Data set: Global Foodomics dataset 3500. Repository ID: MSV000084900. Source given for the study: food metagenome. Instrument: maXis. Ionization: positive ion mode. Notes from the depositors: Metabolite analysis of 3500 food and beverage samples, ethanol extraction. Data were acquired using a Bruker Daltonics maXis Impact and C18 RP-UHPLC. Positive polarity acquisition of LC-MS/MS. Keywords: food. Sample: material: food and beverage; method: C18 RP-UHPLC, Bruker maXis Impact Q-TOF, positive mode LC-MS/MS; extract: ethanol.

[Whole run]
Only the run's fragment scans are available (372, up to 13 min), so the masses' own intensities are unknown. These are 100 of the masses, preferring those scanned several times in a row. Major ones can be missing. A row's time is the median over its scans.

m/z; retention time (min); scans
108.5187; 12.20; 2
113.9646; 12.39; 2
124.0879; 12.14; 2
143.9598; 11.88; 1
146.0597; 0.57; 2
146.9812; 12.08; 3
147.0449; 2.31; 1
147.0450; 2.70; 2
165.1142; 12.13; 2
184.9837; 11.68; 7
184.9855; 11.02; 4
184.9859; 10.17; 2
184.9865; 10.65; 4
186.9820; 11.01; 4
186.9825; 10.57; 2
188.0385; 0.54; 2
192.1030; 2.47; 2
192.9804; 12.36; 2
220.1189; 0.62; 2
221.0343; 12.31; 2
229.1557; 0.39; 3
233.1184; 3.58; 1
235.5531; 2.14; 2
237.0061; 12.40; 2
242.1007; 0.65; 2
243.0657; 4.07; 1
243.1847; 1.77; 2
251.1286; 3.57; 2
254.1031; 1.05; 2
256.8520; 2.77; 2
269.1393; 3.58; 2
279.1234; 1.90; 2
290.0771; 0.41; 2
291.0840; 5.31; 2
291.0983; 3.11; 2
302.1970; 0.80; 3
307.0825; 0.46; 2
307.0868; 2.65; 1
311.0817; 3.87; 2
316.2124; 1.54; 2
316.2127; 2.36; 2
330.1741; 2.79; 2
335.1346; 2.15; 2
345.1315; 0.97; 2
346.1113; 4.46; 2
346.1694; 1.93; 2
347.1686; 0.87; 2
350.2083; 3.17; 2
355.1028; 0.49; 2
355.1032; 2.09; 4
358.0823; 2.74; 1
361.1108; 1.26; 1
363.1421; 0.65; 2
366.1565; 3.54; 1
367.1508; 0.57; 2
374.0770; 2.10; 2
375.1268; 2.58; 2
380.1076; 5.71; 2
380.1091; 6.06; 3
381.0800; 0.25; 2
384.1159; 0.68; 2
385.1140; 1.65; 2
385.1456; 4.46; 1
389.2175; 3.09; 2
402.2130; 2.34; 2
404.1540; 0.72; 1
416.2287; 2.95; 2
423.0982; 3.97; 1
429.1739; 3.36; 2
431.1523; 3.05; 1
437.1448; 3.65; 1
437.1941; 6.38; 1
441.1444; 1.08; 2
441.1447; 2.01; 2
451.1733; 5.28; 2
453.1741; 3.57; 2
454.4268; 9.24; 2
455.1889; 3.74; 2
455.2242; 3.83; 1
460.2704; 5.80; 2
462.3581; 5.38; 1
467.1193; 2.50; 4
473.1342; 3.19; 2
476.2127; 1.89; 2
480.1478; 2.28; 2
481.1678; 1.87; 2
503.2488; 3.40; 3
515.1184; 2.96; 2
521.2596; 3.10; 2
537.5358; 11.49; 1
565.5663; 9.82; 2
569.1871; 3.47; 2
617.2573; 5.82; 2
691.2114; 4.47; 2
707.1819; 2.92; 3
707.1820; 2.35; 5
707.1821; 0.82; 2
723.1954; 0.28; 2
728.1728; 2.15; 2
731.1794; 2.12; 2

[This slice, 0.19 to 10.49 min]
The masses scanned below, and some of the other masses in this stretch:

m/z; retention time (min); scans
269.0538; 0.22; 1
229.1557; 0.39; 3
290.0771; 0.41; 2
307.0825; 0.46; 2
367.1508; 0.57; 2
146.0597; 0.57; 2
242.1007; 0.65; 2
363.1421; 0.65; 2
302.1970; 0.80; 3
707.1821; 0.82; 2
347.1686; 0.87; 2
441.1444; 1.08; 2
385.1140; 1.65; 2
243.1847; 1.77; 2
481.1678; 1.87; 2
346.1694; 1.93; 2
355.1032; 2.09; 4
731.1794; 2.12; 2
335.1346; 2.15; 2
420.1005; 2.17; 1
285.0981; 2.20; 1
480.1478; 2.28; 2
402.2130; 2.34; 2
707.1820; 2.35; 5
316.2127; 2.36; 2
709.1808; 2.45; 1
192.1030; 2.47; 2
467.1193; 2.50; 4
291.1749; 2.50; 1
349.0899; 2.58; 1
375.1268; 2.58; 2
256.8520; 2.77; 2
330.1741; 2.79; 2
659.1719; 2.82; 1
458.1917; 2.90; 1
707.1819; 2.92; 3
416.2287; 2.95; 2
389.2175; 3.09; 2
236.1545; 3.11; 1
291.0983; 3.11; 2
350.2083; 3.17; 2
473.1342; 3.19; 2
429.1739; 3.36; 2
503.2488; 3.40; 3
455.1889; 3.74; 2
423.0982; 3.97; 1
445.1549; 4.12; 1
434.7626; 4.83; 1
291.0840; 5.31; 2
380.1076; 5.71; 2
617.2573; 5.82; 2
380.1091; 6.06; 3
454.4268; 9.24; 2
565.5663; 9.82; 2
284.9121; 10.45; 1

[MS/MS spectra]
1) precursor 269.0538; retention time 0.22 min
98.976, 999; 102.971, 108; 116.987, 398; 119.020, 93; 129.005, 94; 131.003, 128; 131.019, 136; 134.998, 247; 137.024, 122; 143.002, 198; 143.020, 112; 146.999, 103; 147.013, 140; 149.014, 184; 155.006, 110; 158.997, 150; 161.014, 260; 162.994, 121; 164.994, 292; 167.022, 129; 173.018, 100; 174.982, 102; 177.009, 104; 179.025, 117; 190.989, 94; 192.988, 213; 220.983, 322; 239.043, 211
Likely calcium adduct ion: CaC6H14N4O4Na+. Confidence 0.57.

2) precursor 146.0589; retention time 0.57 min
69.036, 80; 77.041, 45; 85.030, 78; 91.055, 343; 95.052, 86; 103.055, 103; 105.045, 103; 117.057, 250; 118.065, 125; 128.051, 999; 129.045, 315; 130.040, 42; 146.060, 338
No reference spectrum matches. No confident formula. Precursor loses CO to 118.065. Small ions: 105.045 C6H5N2+, 91.055 C7H7+.

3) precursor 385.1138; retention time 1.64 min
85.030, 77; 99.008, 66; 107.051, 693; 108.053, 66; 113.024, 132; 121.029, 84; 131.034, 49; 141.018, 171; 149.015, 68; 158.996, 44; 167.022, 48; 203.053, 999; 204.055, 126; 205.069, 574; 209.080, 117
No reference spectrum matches. No confident formula. Small ions: 113.024 C5H5O3+, 107.051 C7H7O+, 99.008 C4H3O3+.

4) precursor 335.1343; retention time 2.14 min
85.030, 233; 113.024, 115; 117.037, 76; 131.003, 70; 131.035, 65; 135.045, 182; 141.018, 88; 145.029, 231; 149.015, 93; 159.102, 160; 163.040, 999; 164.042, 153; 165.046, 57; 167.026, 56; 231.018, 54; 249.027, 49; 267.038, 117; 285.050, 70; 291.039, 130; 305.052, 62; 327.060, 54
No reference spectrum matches. No confident formula. Precursor loses C6H8O6 to 159.102. Small ions: 113.024 C5H5O3+, 85.030 C4H5O2+.

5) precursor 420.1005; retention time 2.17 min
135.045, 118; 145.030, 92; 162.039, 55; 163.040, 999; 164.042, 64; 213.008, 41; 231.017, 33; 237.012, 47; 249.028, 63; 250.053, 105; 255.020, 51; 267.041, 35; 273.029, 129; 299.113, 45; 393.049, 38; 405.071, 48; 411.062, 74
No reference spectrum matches. Formula candidates: C20H17F3N3O2S+, score 0.14.

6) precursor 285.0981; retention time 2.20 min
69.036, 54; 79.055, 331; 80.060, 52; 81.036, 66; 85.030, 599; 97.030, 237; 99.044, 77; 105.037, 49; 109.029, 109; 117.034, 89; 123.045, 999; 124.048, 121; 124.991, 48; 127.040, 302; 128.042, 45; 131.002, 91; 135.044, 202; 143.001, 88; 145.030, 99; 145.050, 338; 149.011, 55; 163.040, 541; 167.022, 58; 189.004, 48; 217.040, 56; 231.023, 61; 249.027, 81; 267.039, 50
Likely Benzoyl-beta-D-glucoside, O=C(OC1OC(CO)C(O)C(O)C1O)c1ccccc1 or a close isomer (C13H16O7, [M+H]+). Confidence 0.74. Class: Organooxygen compounds.
Annotated peaks:
- m/z 79.055 C6H7+
- m/z 85.030 C4H5O2+
- m/z 97.030 C5H5O2+
- m/z 109.029 C6H5O2+
- m/z 117.034 C8H5O+
- m/z 123.045 C7H7O2+
- m/z 127.040 C6H7O3+
- m/z 135.044 C8H7O2+
- m/z 145.030 C9H5O2+
- m/z 145.050 C6H9O4+
- m/z 163.040 C9H7O3+
- m/z 189.004 C6H5O7+ loss of C7H12

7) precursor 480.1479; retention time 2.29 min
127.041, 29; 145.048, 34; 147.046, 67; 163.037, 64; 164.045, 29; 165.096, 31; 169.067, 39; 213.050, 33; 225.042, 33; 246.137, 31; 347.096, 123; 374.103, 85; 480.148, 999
Likely amygdalin, N#CC(OC1OC(COC2OC(CO)C(O)C(O)C2O)C(O)C(O)C1O)c1ccccc1 or a close isomer (C20H27NO11, [M+Na]+). Confidence 0.81. Class: Organooxygen compounds. A better scan would help confirm this.
Annotated peaks:
- m/z 127.041 C7H6NNa+•
- m/z 145.048 C4H10NaO4+
- m/z 147.046 C9H7O2+
- m/z 163.037 C7H8NaO3+
- m/z 225.042 C10H9O6+
- m/z 347.096 C12H20NaO10+
- m/z 374.103 C19H18O8+•
- m/z 480.148 C20H27NNaO11+ (precursor)
Structure candidates for C20H27NO11 [M+Na]+, most likely first:
- amygdalin, N#CC(OC1OC(COC2OC(CO)C(O)C(O)C2O)C(O)C(O)C1O)c1ccccc1: 10%
- none of these: 90%

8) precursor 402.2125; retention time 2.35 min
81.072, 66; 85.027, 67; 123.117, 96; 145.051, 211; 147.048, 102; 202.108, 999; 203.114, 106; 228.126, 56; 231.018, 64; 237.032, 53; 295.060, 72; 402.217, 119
C19H32NO8+; most likely C19H31NO8 as [M+H]+. No structure assigned. A better scan would help confirm this. Confidence 0.83.
Annotated peaks:
- m/z 123.117 C9H15+
- m/z 202.108 C9H16NO4+
- m/z 402.217 C19H32NO8+ (precursor)
Structure candidates for C19H31NO8 [M+H]+, most likely first:
- CC1(C)CC(OC(=O)CCC(=O)O)CC(C)(C)N1CCOC(=O)CCC(=O)O (in silico): 17%
- none of these: 83%

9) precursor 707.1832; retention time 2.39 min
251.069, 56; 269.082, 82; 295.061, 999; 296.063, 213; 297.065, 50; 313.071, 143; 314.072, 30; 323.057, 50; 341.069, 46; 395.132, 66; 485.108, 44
C32H35O18+; most likely C32H34O18 as [M+H]+. No structure assigned. Confidence 0.84. Class: Aryltetralin lignans.
Annotated peaks:
- m/z 269.082 C16H13O4+
- m/z 295.061 C17H11O5+
- m/z 313.071 C17H13O6+
- m/z 323.057 C18H11O6+
- m/z 341.069 C18H13O7+
- m/z 485.108 C24H21O11+
Structure candidates for C32H34O18 [M+H]+, most likely first:
- O=C(OC1CC(O)(C(=O)O)CC(O)C1O)C1=Cc2cc(O)c(O)cc2C(c2ccc(O)c(O)c2)C1C(=O)OC1CC(O)(C(=O)O)CC(O)C1O: 50%
- O=C(C=Cc1cc(O)c2c(c1)C(c1ccc(O)c(O)c1)C(C(=O)OC1CC(O)(C(=O)O)CC(O)C1O)O2)OC1CC(O)(C(=O)O)CC(O)C1O: 4%
- O=C(C=Cc1ccc(O)c2c1C(C(=O)OC1CC(O)(C(=O)O)CC(O)C1O)C(c1ccc(O)c(O)c1)O2)OC1CC(O)(C(=O)O)CC(O)C1O: 4%
- O=C(C=Cc1cc(O)c2c(c1)C(C(=O)OC1CC(O)(C(=O)O)CC(O)C1O)C(c1ccc(O)c(O)c1)O2)OC1CC(O)(C(=O)O)CC(O)C1O: 3%
- none of these: 39%

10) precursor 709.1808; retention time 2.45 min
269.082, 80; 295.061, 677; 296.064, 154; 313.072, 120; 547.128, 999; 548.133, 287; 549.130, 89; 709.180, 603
Best ion formula, uncertain: C32H35O18+. The selected precursor is its M+2 isotope peak. Confidence 0.58.

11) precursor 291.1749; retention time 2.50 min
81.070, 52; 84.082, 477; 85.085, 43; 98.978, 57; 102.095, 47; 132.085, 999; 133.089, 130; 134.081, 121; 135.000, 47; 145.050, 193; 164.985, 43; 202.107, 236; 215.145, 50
C13H27N2O3S+; most likely C13H26N2O3S as [M+H]+. No structure assigned. A better scan would help confirm this. Confidence 0.89.
Annotated peaks:
- m/z 81.070 C6H9+
- m/z 132.085 C6H14NS+
- m/z 134.081 C5H12NO3+

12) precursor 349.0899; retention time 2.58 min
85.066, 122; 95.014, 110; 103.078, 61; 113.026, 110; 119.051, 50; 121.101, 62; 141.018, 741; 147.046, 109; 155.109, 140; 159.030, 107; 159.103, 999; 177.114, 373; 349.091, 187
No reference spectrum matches. No confident formula. Small ions: 121.101 C9H13+, 95.014 C5H3O2+, 85.066 C5H9O+.

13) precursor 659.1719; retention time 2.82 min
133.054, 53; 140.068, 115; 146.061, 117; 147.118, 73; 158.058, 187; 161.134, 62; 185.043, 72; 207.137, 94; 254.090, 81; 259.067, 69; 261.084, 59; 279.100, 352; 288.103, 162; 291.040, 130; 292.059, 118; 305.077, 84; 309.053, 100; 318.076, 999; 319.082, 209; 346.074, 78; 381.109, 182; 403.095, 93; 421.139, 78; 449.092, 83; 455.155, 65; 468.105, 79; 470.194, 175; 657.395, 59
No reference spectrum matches. No confident formula. Small ions: 161.134 C12H17+, 147.118 C11H15+.

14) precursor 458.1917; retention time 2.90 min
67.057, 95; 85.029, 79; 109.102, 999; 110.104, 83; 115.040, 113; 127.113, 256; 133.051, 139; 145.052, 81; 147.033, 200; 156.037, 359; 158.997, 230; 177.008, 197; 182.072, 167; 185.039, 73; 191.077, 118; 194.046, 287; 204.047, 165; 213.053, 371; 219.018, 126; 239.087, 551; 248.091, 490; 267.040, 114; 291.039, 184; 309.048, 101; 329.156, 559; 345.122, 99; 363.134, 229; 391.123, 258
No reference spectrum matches. No confident formula. Small ions: 145.052 C7H5N4+, 127.113 C8H15O+, 115.040 C5H7O3+, 109.102 C8H13+, 85.029 C4H5O2+.

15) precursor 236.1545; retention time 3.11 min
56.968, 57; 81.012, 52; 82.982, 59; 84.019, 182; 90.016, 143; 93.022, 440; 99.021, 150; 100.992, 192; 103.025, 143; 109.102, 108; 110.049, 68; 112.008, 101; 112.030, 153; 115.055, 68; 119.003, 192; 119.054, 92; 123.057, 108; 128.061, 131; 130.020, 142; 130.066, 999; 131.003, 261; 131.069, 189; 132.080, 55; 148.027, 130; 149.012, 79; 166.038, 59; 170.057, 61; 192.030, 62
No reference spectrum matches. No confident formula.

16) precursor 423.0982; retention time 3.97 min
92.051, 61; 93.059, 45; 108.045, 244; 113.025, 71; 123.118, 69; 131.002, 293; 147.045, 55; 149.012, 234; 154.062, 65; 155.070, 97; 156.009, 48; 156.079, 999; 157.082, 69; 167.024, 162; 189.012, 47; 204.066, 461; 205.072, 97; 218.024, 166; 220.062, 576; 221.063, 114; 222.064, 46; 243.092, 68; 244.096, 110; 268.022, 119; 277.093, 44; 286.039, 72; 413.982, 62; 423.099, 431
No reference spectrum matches. Formula candidates: C17H19N4O7S+, score 0.25. Small ions: 123.118 C9H15+, 113.025 C5H5O3+, 108.045 C6H6NO+.

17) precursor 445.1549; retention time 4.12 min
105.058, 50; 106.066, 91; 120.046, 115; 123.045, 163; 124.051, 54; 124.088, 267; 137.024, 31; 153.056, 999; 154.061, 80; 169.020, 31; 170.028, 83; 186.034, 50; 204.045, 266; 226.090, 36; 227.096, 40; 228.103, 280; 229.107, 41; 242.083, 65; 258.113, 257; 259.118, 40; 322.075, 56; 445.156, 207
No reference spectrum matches. Formula candidates: C21H25N4O5S+, score 0.34. Small ions: 153.056 C8H9O3+, 124.051 C5H6N3O+, 106.066 C7H8N+.

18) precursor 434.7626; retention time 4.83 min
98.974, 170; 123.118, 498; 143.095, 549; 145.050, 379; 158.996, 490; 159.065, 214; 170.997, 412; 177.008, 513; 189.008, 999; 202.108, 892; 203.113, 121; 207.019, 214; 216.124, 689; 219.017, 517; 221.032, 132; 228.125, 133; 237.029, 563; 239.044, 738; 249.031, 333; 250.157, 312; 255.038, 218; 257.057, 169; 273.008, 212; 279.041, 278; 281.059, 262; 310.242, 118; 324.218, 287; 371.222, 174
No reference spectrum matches. No confident formula. Small ions: 123.118 C9H15+.

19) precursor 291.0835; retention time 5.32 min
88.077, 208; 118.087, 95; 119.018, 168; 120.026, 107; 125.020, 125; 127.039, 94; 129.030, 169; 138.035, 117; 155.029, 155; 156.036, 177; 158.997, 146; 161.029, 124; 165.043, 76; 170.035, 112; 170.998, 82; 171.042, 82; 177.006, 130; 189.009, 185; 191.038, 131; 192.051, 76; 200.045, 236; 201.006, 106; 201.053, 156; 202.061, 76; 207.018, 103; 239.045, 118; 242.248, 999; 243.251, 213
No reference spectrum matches. No confident formula. Precursor loses C6H10O5 to 129.030. Small ions: 118.087 C5H12NO2+.

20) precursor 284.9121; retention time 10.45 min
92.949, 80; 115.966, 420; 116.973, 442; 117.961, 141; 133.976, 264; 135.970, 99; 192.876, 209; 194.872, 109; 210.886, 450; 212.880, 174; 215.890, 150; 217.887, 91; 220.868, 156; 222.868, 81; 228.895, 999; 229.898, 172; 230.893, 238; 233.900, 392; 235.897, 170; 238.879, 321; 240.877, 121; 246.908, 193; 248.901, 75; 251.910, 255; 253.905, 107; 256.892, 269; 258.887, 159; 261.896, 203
Likely inorganic or metal-containing ion. Confidence 0.80.

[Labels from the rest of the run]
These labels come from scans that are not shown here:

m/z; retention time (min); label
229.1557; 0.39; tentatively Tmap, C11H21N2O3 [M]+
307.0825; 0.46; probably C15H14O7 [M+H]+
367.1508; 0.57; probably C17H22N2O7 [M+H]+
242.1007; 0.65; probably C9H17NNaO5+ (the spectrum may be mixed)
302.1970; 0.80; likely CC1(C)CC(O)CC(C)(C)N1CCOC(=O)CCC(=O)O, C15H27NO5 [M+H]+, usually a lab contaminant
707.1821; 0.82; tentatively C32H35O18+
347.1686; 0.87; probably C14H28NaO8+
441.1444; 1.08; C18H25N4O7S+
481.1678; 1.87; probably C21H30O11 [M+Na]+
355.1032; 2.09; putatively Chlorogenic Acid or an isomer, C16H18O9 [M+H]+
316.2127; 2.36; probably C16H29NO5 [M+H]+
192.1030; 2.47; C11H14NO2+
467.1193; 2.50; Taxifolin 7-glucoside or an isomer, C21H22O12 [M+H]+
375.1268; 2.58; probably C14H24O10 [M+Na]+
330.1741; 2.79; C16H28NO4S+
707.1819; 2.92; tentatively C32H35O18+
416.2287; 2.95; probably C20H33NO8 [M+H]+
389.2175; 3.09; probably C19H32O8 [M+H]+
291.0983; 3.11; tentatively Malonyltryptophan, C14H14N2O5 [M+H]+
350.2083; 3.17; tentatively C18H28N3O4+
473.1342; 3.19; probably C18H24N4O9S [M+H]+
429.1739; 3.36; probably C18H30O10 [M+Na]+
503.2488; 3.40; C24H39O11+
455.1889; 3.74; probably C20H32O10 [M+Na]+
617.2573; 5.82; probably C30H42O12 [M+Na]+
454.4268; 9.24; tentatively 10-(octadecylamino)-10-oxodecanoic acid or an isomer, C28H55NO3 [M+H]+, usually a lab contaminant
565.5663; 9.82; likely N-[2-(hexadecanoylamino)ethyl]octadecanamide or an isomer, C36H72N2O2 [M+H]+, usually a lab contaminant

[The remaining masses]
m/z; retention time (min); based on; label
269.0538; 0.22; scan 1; probably a calcium adduct ion
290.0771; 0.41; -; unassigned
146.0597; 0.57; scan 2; unassigned
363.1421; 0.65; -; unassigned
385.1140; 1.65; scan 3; unassigned
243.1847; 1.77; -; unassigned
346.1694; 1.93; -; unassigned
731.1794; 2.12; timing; probably [2M+Na]+ of the molecule that gives 355.1032 (putatively Chlorogenic Acid or an isomer)
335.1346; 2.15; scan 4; unassigned
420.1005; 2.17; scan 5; unassigned
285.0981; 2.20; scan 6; likely Benzoyl-beta-D-glucoside or an isomer, C13H16O7 [M+H]+
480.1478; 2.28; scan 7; likely amygdalin or an isomer, C20H27NO11 [M+Na]+
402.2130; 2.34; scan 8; probably C19H31NO8 [M+H]+
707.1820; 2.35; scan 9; probably C32H34O18 [M+H]+
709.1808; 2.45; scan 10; perhaps an isotope peak of C32H35O18+
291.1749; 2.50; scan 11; probably C13H26N2O3S [M+H]+
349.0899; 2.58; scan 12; unassigned
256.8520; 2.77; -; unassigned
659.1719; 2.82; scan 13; unassigned
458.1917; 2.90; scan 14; unassigned
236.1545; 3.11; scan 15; unassigned
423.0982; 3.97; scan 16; unassigned
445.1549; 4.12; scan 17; unassigned
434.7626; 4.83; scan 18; unassigned
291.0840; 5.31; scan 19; unassigned
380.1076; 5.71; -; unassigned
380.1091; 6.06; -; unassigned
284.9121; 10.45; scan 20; probably an inorganic or metal-containing ion

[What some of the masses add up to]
- At 2.09 min, 2 masses probably come from one molecule, putatively Chlorogenic Acid or an isomer (C16H18O9): 355.1032 [M+H]+ and 731.1794 [2M+Na]+.